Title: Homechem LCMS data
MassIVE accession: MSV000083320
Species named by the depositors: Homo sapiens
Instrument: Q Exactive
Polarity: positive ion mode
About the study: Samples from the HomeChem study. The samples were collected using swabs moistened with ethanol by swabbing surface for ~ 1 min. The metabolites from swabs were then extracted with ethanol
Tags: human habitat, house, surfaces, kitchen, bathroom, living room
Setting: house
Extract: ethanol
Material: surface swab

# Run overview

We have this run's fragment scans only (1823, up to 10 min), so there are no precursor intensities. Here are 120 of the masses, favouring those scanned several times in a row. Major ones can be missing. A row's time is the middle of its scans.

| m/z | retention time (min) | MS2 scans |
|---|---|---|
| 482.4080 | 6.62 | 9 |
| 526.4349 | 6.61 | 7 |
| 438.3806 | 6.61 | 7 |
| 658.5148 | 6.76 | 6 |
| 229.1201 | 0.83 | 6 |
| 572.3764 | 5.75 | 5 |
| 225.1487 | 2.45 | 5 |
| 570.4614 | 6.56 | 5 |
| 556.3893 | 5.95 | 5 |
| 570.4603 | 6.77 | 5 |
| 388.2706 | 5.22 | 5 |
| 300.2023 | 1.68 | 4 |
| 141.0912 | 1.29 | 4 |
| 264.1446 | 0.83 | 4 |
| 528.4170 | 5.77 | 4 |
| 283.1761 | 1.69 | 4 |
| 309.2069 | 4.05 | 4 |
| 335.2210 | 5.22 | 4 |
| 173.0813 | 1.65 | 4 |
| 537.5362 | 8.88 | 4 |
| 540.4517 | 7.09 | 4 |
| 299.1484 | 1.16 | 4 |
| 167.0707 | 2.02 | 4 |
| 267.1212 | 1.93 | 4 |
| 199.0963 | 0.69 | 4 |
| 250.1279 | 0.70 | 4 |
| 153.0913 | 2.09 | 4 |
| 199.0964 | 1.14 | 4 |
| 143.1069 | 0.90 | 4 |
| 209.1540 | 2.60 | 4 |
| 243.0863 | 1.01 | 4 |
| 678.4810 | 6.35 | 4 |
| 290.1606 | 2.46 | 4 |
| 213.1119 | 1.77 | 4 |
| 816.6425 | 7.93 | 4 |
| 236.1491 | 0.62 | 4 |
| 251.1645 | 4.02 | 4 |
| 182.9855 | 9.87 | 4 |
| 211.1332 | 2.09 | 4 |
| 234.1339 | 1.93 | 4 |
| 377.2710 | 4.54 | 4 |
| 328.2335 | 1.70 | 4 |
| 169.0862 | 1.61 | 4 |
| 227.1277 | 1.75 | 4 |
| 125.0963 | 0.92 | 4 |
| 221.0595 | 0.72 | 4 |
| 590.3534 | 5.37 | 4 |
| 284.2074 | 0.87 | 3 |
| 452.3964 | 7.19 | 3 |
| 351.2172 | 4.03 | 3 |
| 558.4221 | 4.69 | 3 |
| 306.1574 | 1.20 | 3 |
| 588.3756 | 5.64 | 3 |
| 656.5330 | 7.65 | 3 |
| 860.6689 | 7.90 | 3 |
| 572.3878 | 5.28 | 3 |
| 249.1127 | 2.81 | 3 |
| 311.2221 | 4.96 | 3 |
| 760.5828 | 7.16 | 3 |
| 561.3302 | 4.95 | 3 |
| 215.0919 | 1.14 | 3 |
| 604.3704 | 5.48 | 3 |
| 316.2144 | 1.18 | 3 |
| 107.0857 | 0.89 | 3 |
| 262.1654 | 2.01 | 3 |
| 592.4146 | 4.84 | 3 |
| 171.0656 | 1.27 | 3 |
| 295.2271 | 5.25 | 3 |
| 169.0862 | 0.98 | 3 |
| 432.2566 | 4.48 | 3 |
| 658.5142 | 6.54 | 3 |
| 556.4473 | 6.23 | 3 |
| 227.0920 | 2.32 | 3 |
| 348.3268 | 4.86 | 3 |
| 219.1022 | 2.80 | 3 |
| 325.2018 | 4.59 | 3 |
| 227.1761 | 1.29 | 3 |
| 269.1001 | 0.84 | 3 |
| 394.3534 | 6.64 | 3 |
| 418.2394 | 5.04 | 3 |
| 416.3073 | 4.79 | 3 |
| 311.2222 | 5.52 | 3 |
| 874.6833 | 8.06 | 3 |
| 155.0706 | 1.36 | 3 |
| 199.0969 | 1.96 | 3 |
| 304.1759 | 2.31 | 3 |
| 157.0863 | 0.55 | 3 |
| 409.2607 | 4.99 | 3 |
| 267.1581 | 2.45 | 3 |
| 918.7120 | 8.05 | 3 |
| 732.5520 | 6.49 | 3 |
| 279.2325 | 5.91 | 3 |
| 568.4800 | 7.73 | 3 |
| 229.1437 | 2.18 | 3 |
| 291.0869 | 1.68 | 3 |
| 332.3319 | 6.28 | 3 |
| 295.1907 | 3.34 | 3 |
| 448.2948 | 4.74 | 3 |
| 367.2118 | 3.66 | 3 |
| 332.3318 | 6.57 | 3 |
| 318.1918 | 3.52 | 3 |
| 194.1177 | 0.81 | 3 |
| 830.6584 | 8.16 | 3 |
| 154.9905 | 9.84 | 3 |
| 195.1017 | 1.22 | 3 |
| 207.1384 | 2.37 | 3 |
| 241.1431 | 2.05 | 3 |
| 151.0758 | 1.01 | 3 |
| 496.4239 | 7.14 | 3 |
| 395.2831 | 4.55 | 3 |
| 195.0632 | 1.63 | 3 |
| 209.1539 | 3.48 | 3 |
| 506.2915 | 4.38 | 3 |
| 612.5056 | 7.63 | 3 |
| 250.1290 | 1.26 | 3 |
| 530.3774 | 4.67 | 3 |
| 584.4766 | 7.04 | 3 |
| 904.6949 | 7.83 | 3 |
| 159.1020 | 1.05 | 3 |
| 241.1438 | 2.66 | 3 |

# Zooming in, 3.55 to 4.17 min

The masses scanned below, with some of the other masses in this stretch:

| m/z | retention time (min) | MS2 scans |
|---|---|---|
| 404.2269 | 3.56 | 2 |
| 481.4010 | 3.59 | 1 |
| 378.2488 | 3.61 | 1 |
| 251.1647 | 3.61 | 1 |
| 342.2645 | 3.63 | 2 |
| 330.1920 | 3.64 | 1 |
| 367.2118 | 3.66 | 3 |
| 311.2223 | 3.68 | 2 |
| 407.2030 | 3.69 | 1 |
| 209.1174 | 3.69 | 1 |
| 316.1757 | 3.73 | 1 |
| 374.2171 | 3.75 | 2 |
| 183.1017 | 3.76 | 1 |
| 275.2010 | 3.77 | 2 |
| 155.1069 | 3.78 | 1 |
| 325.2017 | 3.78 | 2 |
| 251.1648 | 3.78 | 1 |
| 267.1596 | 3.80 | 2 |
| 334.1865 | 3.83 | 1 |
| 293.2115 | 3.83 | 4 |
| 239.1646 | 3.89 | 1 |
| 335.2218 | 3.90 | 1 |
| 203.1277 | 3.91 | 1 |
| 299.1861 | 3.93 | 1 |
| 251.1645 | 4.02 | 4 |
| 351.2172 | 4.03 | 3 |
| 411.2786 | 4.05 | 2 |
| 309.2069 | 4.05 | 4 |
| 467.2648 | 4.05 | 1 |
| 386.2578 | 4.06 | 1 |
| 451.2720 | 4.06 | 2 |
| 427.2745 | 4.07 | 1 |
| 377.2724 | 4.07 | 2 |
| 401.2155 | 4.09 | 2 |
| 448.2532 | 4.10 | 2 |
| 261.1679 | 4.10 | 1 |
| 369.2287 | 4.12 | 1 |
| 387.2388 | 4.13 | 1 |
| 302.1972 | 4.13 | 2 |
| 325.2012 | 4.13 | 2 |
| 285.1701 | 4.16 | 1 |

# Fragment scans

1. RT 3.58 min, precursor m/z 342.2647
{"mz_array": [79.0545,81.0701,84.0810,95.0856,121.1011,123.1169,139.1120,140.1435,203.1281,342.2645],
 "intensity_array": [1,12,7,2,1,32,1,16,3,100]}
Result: Composition C19H36NO4+; not identified further. Class: Fatty Acyls.
Fragment ions: m/z 81.0701 C6H9+; m/z 84.0810 C5H10N+; m/z 95.0856 C7H11+; m/z 123.1169 C9H15+; m/z 139.1120 C9H15O+; m/z 140.1435 C9H18N+; m/z 203.1281 C10H19O4+; m/z 342.2645 C19H36NO4+ (precursor)

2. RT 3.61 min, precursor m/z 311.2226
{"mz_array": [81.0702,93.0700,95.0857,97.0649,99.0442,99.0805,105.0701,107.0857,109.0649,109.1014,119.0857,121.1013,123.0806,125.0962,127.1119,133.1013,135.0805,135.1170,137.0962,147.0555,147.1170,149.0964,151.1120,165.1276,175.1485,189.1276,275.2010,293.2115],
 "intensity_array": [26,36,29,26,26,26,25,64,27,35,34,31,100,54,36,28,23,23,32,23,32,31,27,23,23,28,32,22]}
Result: Composition C18H31O4+; not identified further.
Fragment ions: m/z 81.0702 C6H9+; m/z 93.0700 C7H9+; m/z 95.0857 C7H11+; m/z 97.0649 C6H9O+; m/z 99.0442 C5H7O2+; m/z 99.0805 C6H11O+; m/z 105.0701 C8H9+; m/z 107.0857 C8H11+; m/z 109.0649 C7H9O+; m/z 109.1014 C8H13+; m/z 119.0857 C9H11+; m/z 121.1013 C9H13+; m/z 125.0962 C8H13O+; m/z 127.1119 C8H15O+; m/z 133.1013 C10H13+; m/z 135.0805 C9H11O+; m/z 135.1170 C10H15+; m/z 137.0962 C9H13O+; m/z 147.1170 C11H15+; m/z 149.0964 C10H13O+; m/z 151.1120 C10H15O+; m/z 165.1276 C11H17O+; m/z 175.1485 C13H19+; m/z 275.2010 C18H27O2+ (loss of 2 H2O); m/z 293.2115 C18H29O3+ (loss of H2O)

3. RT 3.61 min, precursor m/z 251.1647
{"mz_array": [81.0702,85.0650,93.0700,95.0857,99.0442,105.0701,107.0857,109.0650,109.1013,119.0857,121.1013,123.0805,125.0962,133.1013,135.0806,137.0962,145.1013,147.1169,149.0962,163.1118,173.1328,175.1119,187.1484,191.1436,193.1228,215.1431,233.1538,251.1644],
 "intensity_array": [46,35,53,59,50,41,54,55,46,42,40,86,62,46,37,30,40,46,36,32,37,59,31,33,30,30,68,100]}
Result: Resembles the [M+H-H2O]+ spectrum of 2-Methyl-6-methylidene-9-propan-2-yl-11-oxatricyclo[6.2.1.01,5]undecan-8-ol (C=C1CC2(O)OC3(CC2C(C)C)C(C)CCC13, m/z 219.1743); the precursor differs by +O2. That gives C15H23O3+. Treat the relationship as a lead only.
Fragment ions: m/z 81.0702 C6H9+; m/z 85.0650 C5H9O+; m/z 93.0700 C7H9+; m/z 95.0857 C7H11+; m/z 99.0442 C5H7O2+; m/z 105.0701 C8H9+; m/z 107.0857 C8H11+; m/z 109.0650 C7H9O+; m/z 109.1013 C8H13+; m/z 119.0857 C9H11+; m/z 121.1013 C9H13+; m/z 133.1013 C10H13+; m/z 135.0806 C9H11O+; m/z 137.0962 C9H13O+; m/z 145.1013 C11H13+; m/z 147.1169 C11H15+; m/z 149.0962 C10H13O+; m/z 163.1118 C11H15O+ (loss of C4H8O2); m/z 173.1328 C13H17+ (loss of C2H6O3); m/z 191.1436 C13H19O+ (loss of C2H4O2); m/z 193.1228 C12H17O2+ (loss of C3H6O); m/z 233.1538 C15H21O2+ (loss of H2O); m/z 251.1644 C15H23O3+ (precursor)

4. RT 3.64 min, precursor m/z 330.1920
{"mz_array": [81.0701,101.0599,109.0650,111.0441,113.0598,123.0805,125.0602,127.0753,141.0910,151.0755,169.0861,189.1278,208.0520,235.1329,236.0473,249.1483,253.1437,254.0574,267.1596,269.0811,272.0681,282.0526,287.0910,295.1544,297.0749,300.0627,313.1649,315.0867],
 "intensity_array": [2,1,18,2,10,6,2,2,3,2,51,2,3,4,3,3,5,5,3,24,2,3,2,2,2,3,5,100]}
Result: Likely formula C16H24O6 ([M+NH4]+, ion C16H28NO6+). Some main peaks are unassigned, so the spectrum may be mixed.

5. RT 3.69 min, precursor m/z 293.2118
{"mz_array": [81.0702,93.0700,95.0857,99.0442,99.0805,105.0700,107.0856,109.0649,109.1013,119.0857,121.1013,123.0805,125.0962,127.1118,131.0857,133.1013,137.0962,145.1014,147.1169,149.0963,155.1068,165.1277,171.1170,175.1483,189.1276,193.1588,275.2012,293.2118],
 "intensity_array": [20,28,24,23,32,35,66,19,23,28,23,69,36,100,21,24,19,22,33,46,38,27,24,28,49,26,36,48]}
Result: Composition C18H29O3+; not identified further.
Fragment ions: m/z 81.0702 C6H9+; m/z 93.0700 C7H9+; m/z 95.0857 C7H11+; m/z 99.0442 C5H7O2+; m/z 99.0805 C6H11O+; m/z 105.0700 C8H9+; m/z 107.0856 C8H11+; m/z 109.0649 C7H9O+; m/z 109.1013 C8H13+; m/z 119.0857 C9H11+; m/z 121.1013 C9H13+; m/z 125.0962 C8H13O+; m/z 127.1118 C8H15O+; m/z 131.0857 C10H11+; m/z 133.1013 C10H13+; m/z 137.0962 C9H13O+; m/z 145.1014 C11H13+; m/z 147.1169 C11H15+; m/z 149.0963 C10H13O+; m/z 155.1068 C9H15O2+; m/z 165.1277 C11H17O+; m/z 175.1483 C13H19+; m/z 189.1276 C13H17O+; m/z 193.1588 C13H21O+; m/z 275.2012 C18H27O2+ (loss of H2O); m/z 293.2118 C18H29O3+ (precursor)

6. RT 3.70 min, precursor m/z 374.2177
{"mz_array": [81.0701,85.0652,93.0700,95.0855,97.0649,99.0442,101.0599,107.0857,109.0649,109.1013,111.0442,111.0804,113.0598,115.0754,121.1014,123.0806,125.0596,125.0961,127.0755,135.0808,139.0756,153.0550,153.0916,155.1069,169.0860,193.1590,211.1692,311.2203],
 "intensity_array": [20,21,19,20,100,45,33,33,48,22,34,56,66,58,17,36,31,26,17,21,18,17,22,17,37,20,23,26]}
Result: Likely formula C18H28O7 ([M+NH4]+, ion C18H32NO7+).
Fragment ions: m/z 81.0701 C6H9+; m/z 85.0652 C5H9O+; m/z 93.0700 C7H9+; m/z 95.0855 C7H11+; m/z 97.0649 C6H9O+; m/z 99.0442 C5H7O2+; m/z 101.0599 C5H9O2+; m/z 107.0857 C8H11+; m/z 109.0649 C7H9O+; m/z 109.1013 C8H13+; m/z 111.0442 C6H7O2+; m/z 111.0804 C7H11O+; m/z 113.0598 C6H9O2+; m/z 115.0754 C6H11O2+; m/z 121.1014 C9H13+; m/z 125.0596 C7H9O2+; m/z 125.0961 C8H13O+; m/z 127.0755 C7H11O2+; m/z 135.0808 C9H11O+; m/z 139.0756 C8H11O2+; m/z 153.0550 C8H9O3+; m/z 153.0916 C9H13O2+; m/z 155.1069 C9H15O2+; m/z 169.0860 C9H13O3+; m/z 193.1590 C13H21O+; m/z 211.1692 C13H23O2+

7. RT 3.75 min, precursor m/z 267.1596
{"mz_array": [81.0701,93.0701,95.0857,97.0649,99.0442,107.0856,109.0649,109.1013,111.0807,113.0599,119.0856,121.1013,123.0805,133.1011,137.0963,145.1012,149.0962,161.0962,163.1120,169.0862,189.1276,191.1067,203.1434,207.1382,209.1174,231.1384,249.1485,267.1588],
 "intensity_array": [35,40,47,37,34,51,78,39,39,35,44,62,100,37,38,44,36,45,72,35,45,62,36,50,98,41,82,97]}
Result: Composition C15H23O4+; not identified further.
Fragment ions: m/z 81.0701 C6H9+; m/z 93.0701 C7H9+; m/z 95.0857 C7H11+; m/z 97.0649 C6H9O+; m/z 99.0442 C5H7O2+; m/z 107.0856 C8H11+; m/z 109.0649 C7H9O+; m/z 109.1013 C8H13+; m/z 111.0807 C7H11O+; m/z 113.0599 C6H9O2+; m/z 119.0856 C9H11+; m/z 121.1013 C9H13+; m/z 133.1011 C10H13+; m/z 137.0963 C9H13O+; m/z 145.1012 C11H13+; m/z 149.0962 C10H13O+; m/z 161.0962 C11H13O+; m/z 163.1120 C11H15O+; m/z 169.0862 C9H13O3+ (loss of C6H10O); m/z 189.1276 C13H17O+ (loss of C2H6O3); m/z 191.1067 C12H15O2+ (loss of C3H8O2); m/z 203.1434 C14H19O+ (loss of CH2O2 + H2O); m/z 207.1382 C13H19O2+ (loss of C2H4O2); m/z 209.1174 C12H17O3+ (loss of C3H6O); m/z 231.1384 C15H19O2+ (loss of 2 H2O); m/z 249.1485 C15H21O3+ (loss of H2O); m/z 267.1588 C15H23O4+ (precursor)

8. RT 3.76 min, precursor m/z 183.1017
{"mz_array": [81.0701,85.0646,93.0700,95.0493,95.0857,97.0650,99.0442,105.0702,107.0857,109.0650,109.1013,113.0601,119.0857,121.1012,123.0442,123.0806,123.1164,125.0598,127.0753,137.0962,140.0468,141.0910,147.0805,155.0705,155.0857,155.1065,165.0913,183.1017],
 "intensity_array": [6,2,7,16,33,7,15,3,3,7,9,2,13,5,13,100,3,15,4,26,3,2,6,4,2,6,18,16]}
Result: Composition C10H15O3+; not identified further.
Fragment ions: m/z 81.0701 C6H9+; m/z 93.0700 C7H9+ (loss of C3H6O3); m/z 95.0493 C6H7O+ (loss of C4H8O2); m/z 95.0857 C7H11+ (loss of C3H4O3); m/z 97.0650 C6H9O+ (loss of C4H6O2); m/z 99.0442 C5H7O2+ (loss of C5H8O); m/z 109.0650 C7H9O+ (loss of C3H6O2); m/z 109.1013 C8H13+ (loss of C2H2O3); m/z 119.0857 C9H11+ (loss of CH2O2 + H2O); m/z 121.1012 C9H13+ (loss of CH2O3); m/z 123.0442 C7H7O2+ (loss of C3H8O); m/z 125.0598 C7H9O2+ (loss of C3H6O); m/z 137.0962 C9H13O+ (loss of CH2O2); m/z 147.0805 C10H11O+ (loss of 2 H2O); m/z 155.0705 C8H11O3+ (loss of C2H4); m/z 155.1065 C9H15O2+ (loss of CO); m/z 165.0913 C10H13O2+ (loss of H2O); m/z 183.1017 C10H15O3+ (precursor)

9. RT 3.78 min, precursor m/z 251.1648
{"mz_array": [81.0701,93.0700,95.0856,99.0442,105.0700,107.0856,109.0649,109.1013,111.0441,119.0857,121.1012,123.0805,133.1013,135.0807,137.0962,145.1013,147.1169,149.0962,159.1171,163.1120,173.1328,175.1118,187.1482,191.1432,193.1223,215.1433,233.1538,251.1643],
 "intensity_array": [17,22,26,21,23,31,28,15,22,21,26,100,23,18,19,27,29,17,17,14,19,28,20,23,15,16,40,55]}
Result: Composition C15H23O3+; not identified further.
Fragment ions: m/z 81.0701 C6H9+; m/z 93.0700 C7H9+; m/z 95.0856 C7H11+; m/z 99.0442 C5H7O2+; m/z 105.0700 C8H9+; m/z 107.0856 C8H11+; m/z 109.0649 C7H9O+; m/z 109.1013 C8H13+; m/z 111.0441 C6H7O2+; m/z 119.0857 C9H11+; m/z 121.1012 C9H13+; m/z 133.1013 C10H13+; m/z 135.0807 C9H11O+; m/z 137.0962 C9H13O+; m/z 145.1013 C11H13+; m/z 147.1169 C11H15+; m/z 149.0962 C10H13O+; m/z 159.1171 C12H15+ (loss of C3H8O3); m/z 163.1120 C11H15O+ (loss of C4H8O2); m/z 173.1328 C13H17+ (loss of C2H6O3); m/z 175.1118 C12H15O+ (loss of C3H8O2); m/z 187.1482 C14H19+ (loss of CH2O2 + H2O); m/z 191.1432 C13H19O+ (loss of C2H4O2); m/z 193.1223 C12H17O2+ (loss of C3H6O); m/z 215.1433 C15H19O+ (loss of 2 H2O); m/z 233.1538 C15H21O2+ (loss of H2O); m/z 251.1643 C15H23O3+ (precursor)

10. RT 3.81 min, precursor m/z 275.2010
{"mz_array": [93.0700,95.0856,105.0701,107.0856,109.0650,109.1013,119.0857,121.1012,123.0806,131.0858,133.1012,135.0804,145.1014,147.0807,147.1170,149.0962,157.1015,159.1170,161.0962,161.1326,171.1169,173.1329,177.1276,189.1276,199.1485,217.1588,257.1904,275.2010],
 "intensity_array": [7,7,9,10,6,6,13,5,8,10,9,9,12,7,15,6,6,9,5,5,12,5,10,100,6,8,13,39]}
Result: Composition C18H27O2+; not identified further.
Fragment ions: m/z 93.0700 C7H9+; m/z 95.0856 C7H11+; m/z 105.0701 C8H9+; m/z 107.0856 C8H11+; m/z 109.0650 C7H9O+; m/z 109.1013 C8H13+; m/z 119.0857 C9H11+; m/z 121.1012 C9H13+; m/z 131.0858 C10H11+; m/z 133.1012 C10H13+; m/z 135.0804 C9H11O+; m/z 145.1014 C11H13+; m/z 147.0807 C10H11O+; m/z 147.1170 C11H15+; m/z 149.0962 C10H13O+; m/z 157.1015 C12H13+; m/z 159.1170 C12H15+; m/z 161.0962 C11H13O+; m/z 161.1326 C12H17+; m/z 171.1169 C13H15+; m/z 173.1329 C13H17+; m/z 177.1276 C12H17O+ (loss of C6H10O); m/z 189.1276 C13H17O+ (loss of C5H10O); m/z 199.1485 C15H19+ (loss of C3H8O2); m/z 217.1588 C15H21O+ (loss of C3H6O); m/z 257.1904 C18H25O+ (loss of H2O); m/z 275.2010 C18H27O2+ (precursor)

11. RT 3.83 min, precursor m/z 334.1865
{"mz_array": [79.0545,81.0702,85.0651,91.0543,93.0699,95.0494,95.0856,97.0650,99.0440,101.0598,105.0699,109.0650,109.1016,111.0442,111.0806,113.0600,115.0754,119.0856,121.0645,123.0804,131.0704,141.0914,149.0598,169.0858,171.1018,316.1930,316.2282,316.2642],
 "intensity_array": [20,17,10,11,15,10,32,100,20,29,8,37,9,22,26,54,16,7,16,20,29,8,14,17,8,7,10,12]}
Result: Likely formula C15H24O7 ([M+NH4]+, ion C15H28NO7+).
Fragment ions: m/z 79.0545 C6H7+; m/z 81.0702 C6H9+; m/z 85.0651 C5H9O+; m/z 91.0543 C7H7+; m/z 93.0699 C7H9+; m/z 95.0494 C6H7O+; m/z 95.0856 C7H11+; m/z 97.0650 C6H9O+; m/z 99.0440 C5H7O2+; m/z 101.0598 C5H9O2+; m/z 105.0699 C8H9+; m/z 109.0650 C7H9O+; m/z 109.1016 C8H13+; m/z 111.0442 C6H7O2+; m/z 111.0806 C7H11O+; m/z 113.0600 C6H9O2+; m/z 115.0754 C6H11O2+; m/z 119.0856 C9H11+; m/z 121.0645 C8H9O+; m/z 131.0704 C6H11O3+; m/z 141.0914 C8H13O2+; m/z 149.0598 C9H9O2+; m/z 169.0858 C9H13O3+; m/z 171.1018 C9H15O3+
Ranked candidates for C15H24O7 [M+NH4]+: CC1(C)OCC(C2OC(C)(C)OC2C2OC(C)(C)OC2=O)O1 0.11; none of these 0.89

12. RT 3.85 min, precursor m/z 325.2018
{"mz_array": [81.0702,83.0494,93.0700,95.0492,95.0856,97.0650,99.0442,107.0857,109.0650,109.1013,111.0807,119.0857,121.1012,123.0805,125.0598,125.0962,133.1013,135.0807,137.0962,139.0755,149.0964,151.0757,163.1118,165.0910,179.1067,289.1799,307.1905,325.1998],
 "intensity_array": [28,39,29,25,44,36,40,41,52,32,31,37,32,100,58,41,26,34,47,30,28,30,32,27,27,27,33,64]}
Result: Composition C18H29O5+; not identified further.
Fragment ions: m/z 81.0702 C6H9+; m/z 83.0494 C5H7O+; m/z 93.0700 C7H9+; m/z 95.0492 C6H7O+; m/z 95.0856 C7H11+; m/z 97.0650 C6H9O+; m/z 99.0442 C5H7O2+; m/z 107.0857 C8H11+; m/z 109.0650 C7H9O+; m/z 109.1013 C8H13+; m/z 111.0807 C7H11O+; m/z 119.0857 C9H11+; m/z 121.1012 C9H13+; m/z 125.0598 C7H9O2+; m/z 125.0962 C8H13O+; m/z 133.1013 C10H13+; m/z 135.0807 C9H11O+; m/z 137.0962 C9H13O+; m/z 139.0755 C8H11O2+; m/z 149.0964 C10H13O+; m/z 151.0757 C9H11O2+; m/z 163.1118 C11H15O+; m/z 165.0910 C10H13O2+; m/z 179.1067 C11H15O2+; m/z 289.1799 C18H25O3+ (loss of 2 H2O); m/z 307.1905 C18H27O4+ (loss of H2O); m/z 325.1998 C18H29O5+ (precursor)

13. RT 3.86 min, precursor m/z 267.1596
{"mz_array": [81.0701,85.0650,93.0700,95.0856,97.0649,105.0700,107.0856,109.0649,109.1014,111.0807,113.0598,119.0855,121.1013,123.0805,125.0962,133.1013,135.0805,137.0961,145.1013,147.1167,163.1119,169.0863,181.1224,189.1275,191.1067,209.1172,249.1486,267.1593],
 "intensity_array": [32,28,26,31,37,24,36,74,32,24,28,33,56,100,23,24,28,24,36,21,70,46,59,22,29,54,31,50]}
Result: Composition C15H23O4+; not identified further.
Fragment ions: m/z 81.0701 C6H9+; m/z 85.0650 C5H9O+; m/z 93.0700 C7H9+; m/z 95.0856 C7H11+; m/z 97.0649 C6H9O+; m/z 105.0700 C8H9+; m/z 107.0856 C8H11+; m/z 109.0649 C7H9O+; m/z 109.1014 C8H13+; m/z 111.0807 C7H11O+; m/z 113.0598 C6H9O2+; m/z 119.0855 C9H11+; m/z 121.1013 C9H13+; m/z 125.0962 C8H13O+; m/z 133.1013 C10H13+; m/z 135.0805 C9H11O+; m/z 137.0961 C9H13O+; m/z 145.1013 C11H13+; m/z 147.1167 C11H15+; m/z 163.1119 C11H15O+; m/z 169.0863 C9H13O3+ (loss of C6H10O); m/z 181.1224 C11H17O2+ (loss of C4H6O2); m/z 189.1275 C13H17O+ (loss of C2H6O3); m/z 191.1067 C12H15O2+ (loss of C3H8O2); m/z 209.1172 C12H17O3+ (loss of C3H6O); m/z 249.1486 C15H21O3+ (loss of H2O); m/z 267.1593 C15H23O4+ (precursor)

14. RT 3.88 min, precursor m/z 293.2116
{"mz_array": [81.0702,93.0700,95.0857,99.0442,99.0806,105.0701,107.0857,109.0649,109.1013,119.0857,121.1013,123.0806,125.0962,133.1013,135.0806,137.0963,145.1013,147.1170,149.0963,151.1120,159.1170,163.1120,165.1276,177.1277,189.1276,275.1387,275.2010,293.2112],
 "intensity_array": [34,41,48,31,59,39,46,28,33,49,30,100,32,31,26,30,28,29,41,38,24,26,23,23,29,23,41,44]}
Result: Composition C18H29O3+; not identified further.
Fragment ions: m/z 81.0702 C6H9+; m/z 93.0700 C7H9+; m/z 95.0857 C7H11+; m/z 99.0442 C5H7O2+; m/z 99.0806 C6H11O+; m/z 105.0701 C8H9+; m/z 107.0857 C8H11+; m/z 109.0649 C7H9O+; m/z 109.1013 C8H13+; m/z 119.0857 C9H11+; m/z 121.1013 C9H13+; m/z 125.0962 C8H13O+; m/z 133.1013 C10H13+; m/z 135.0806 C9H11O+; m/z 137.0963 C9H13O+; m/z 145.1013 C11H13+; m/z 147.1170 C11H15+; m/z 149.0963 C10H13O+; m/z 151.1120 C10H15O+; m/z 159.1170 C12H15+; m/z 163.1120 C11H15O+; m/z 165.1276 C11H17O+; m/z 177.1277 C12H17O+; m/z 189.1276 C13H17O+; m/z 275.2010 C18H27O2+ (loss of H2O); m/z 293.2112 C18H29O3+ (precursor)

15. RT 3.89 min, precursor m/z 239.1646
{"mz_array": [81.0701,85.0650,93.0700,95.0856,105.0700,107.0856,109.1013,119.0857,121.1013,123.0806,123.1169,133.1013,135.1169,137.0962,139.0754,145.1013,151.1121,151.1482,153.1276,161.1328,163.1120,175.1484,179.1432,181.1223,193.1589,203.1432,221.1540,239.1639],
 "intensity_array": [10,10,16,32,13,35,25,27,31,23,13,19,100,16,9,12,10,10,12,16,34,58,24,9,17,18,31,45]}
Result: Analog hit: 5-hydroxyculmorin | CC1(C)C(O)CCC2(C)C3C(O)CC2(C)C(O)C31 | [M+H-H2O]+ | delta +1.9793 | +O -CH2. That gives C14H23O3+. The formula is firmer than the structure.
Fragment ions: m/z 81.0701 C6H9+; m/z 85.0650 C5H9O+; m/z 93.0700 C7H9+; m/z 95.0856 C7H11+; m/z 105.0700 C8H9+; m/z 107.0856 C8H11+; m/z 109.1013 C8H13+; m/z 119.0857 C9H11+; m/z 121.1013 C9H13+; m/z 123.1169 C9H15+; m/z 133.1013 C10H13+; m/z 135.1169 C10H15+; m/z 137.0962 C9H13O+; m/z 139.0754 C8H11O2+; m/z 145.1013 C11H13+; m/z 151.1121 C10H15O+ (loss of C4H8O2); m/z 161.1328 C12H17+ (loss of C2H6O3); m/z 163.1120 C11H15O+ (loss of C3H8O2); m/z 175.1484 C13H19+ (loss of CH2O2 + H2O); m/z 179.1432 C12H19O+ (loss of C2H4O2); m/z 193.1589 C13H21O+ (loss of CH2O2); m/z 203.1432 C14H19O+ (loss of 2 H2O); m/z 221.1540 C14H21O2+ (loss of H2O); m/z 239.1639 C14H23O3+ (precursor)

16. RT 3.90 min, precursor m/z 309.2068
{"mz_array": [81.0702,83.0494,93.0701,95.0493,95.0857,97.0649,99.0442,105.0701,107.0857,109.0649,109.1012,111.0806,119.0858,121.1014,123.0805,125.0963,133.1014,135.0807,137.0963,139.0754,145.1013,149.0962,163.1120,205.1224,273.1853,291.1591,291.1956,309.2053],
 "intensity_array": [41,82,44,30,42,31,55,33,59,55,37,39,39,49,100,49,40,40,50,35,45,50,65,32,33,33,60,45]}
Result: Composition C18H29O4+; not identified further.
Fragment ions: m/z 81.0702 C6H9+; m/z 83.0494 C5H7O+; m/z 93.0701 C7H9+; m/z 95.0493 C6H7O+; m/z 95.0857 C7H11+; m/z 97.0649 C6H9O+; m/z 99.0442 C5H7O2+; m/z 105.0701 C8H9+; m/z 107.0857 C8H11+; m/z 109.0649 C7H9O+; m/z 109.1012 C8H13+; m/z 111.0806 C7H11O+; m/z 119.0858 C9H11+; m/z 121.1014 C9H13+; m/z 125.0963 C8H13O+; m/z 133.1014 C10H13+; m/z 135.0807 C9H11O+; m/z 137.0963 C9H13O+; m/z 139.0754 C8H11O2+; m/z 145.1013 C11H13+; m/z 149.0962 C10H13O+; m/z 163.1120 C11H15O+; m/z 205.1224 C13H17O2+; m/z 273.1853 C18H25O2+ (loss of 2 H2O); m/z 291.1956 C18H27O3+ (loss of H2O); m/z 309.2053 C18H29O4+ (precursor)

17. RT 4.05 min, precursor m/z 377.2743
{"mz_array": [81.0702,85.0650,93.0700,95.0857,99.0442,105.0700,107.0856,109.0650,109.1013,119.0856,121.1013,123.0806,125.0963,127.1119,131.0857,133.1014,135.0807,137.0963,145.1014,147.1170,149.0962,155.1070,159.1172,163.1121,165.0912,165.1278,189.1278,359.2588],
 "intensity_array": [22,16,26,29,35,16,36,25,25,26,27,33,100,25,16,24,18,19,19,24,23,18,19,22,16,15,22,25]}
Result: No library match. No formula scored well. Low-mass fragments fit 165.1278 C11H17O+, 163.1121 C11H15O+, 159.1172 C12H15+, 155.1070 C9H15O2+, 149.0962 C10H13O+, 147.1170 C11H15+, 145.1014 C11H13+, 137.0963 C9H13O+, 135.0807 C9H11O+, 133.1014 C10H13+, 131.0857 C10H11+, 127.1119 C8H15O+, 125.0963 C8H13O+, 121.1013 C9H13+, 119.0856 C9H11+, 109.1013 C8H13+, 109.0650 C7H9O+, 107.0856 C8H11+, 105.0700 C8H9+, 99.0442 C5H7O2+, 95.0857 C7H11+, 93.0700 C7H9+, 85.0650 C5H9O+, 81.0702 C6H9+.

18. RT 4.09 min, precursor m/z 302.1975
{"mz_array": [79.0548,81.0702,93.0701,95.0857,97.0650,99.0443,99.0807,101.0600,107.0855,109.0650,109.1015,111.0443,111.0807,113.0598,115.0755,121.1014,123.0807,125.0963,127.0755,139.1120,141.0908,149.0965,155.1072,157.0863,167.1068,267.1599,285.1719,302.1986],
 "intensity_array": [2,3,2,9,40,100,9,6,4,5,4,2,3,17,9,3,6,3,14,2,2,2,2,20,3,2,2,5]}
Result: Likely formula C15H24O5 ([M+NH4]+, ion C15H28NO5+).
Fragment ions: m/z 95.0857 C7H11+; m/z 97.0650 C6H9O+; m/z 99.0443 C5H7O2+; m/z 99.0807 C6H11O+; m/z 101.0600 C5H9O2+; m/z 109.0650 C7H9O+; m/z 113.0598 C6H9O2+; m/z 115.0755 C6H11O2+; m/z 127.0755 C7H11O2+; m/z 157.0863 C8H13O3+; m/z 302.1986 C15H28NO5+ (precursor)

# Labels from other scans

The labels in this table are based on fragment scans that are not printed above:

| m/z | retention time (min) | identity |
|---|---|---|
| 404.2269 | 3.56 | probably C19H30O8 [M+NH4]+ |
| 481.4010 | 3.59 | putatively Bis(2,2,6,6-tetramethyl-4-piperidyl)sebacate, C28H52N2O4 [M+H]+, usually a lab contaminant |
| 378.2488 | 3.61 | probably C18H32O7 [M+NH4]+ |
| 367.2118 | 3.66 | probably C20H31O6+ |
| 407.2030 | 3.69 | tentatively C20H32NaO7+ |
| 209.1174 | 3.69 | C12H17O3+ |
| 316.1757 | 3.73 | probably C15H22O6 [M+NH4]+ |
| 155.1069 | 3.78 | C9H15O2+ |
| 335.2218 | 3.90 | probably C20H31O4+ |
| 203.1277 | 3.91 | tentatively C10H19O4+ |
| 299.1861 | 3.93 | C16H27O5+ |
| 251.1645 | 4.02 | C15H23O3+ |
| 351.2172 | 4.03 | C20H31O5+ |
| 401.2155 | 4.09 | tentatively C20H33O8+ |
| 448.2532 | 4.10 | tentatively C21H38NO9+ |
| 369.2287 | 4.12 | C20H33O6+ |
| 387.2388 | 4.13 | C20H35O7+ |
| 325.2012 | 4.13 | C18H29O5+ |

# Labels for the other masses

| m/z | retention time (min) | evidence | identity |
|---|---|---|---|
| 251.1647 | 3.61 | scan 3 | C15H23O3+ |
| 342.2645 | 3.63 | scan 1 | C19H36NO4+ |
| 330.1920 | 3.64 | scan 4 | probably C16H24O6 [M+NH4]+ (the spectrum may be mixed) |
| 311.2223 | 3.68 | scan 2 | C18H31O4+ |
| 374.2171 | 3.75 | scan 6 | probably C18H28O7 [M+NH4]+ |
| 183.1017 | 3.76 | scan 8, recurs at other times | C10H15O3+ (perhaps background, or a peak's tail) |
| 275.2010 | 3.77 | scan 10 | C18H27O2+ |
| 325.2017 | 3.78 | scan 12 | C18H29O5+ |
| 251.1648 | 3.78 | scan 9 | C15H23O3+ |
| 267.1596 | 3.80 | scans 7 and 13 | C15H23O4+ |
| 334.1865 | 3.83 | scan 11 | probably C15H24O7 [M+NH4]+ |
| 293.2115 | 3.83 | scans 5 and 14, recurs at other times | C18H29O3+ (perhaps background, or a peak's tail) |
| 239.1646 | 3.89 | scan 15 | C14H23O3+ |
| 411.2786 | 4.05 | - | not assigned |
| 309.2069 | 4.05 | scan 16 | C18H29O4+ |
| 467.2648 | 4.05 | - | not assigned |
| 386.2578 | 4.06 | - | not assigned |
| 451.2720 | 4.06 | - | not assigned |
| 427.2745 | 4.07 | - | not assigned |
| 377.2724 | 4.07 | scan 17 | not assigned |
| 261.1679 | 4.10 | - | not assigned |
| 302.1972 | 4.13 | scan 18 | probably C15H24O5 [M+NH4]+ |
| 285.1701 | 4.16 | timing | probably [M+H]+ of the molecule that gives 302.1972 (C15H24O5) |

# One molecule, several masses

- At 4.13 min, 2 masses probably come from one molecule, C15H24O5: 302.1972 [M+NH4]+ and 285.1701 [M+H]+.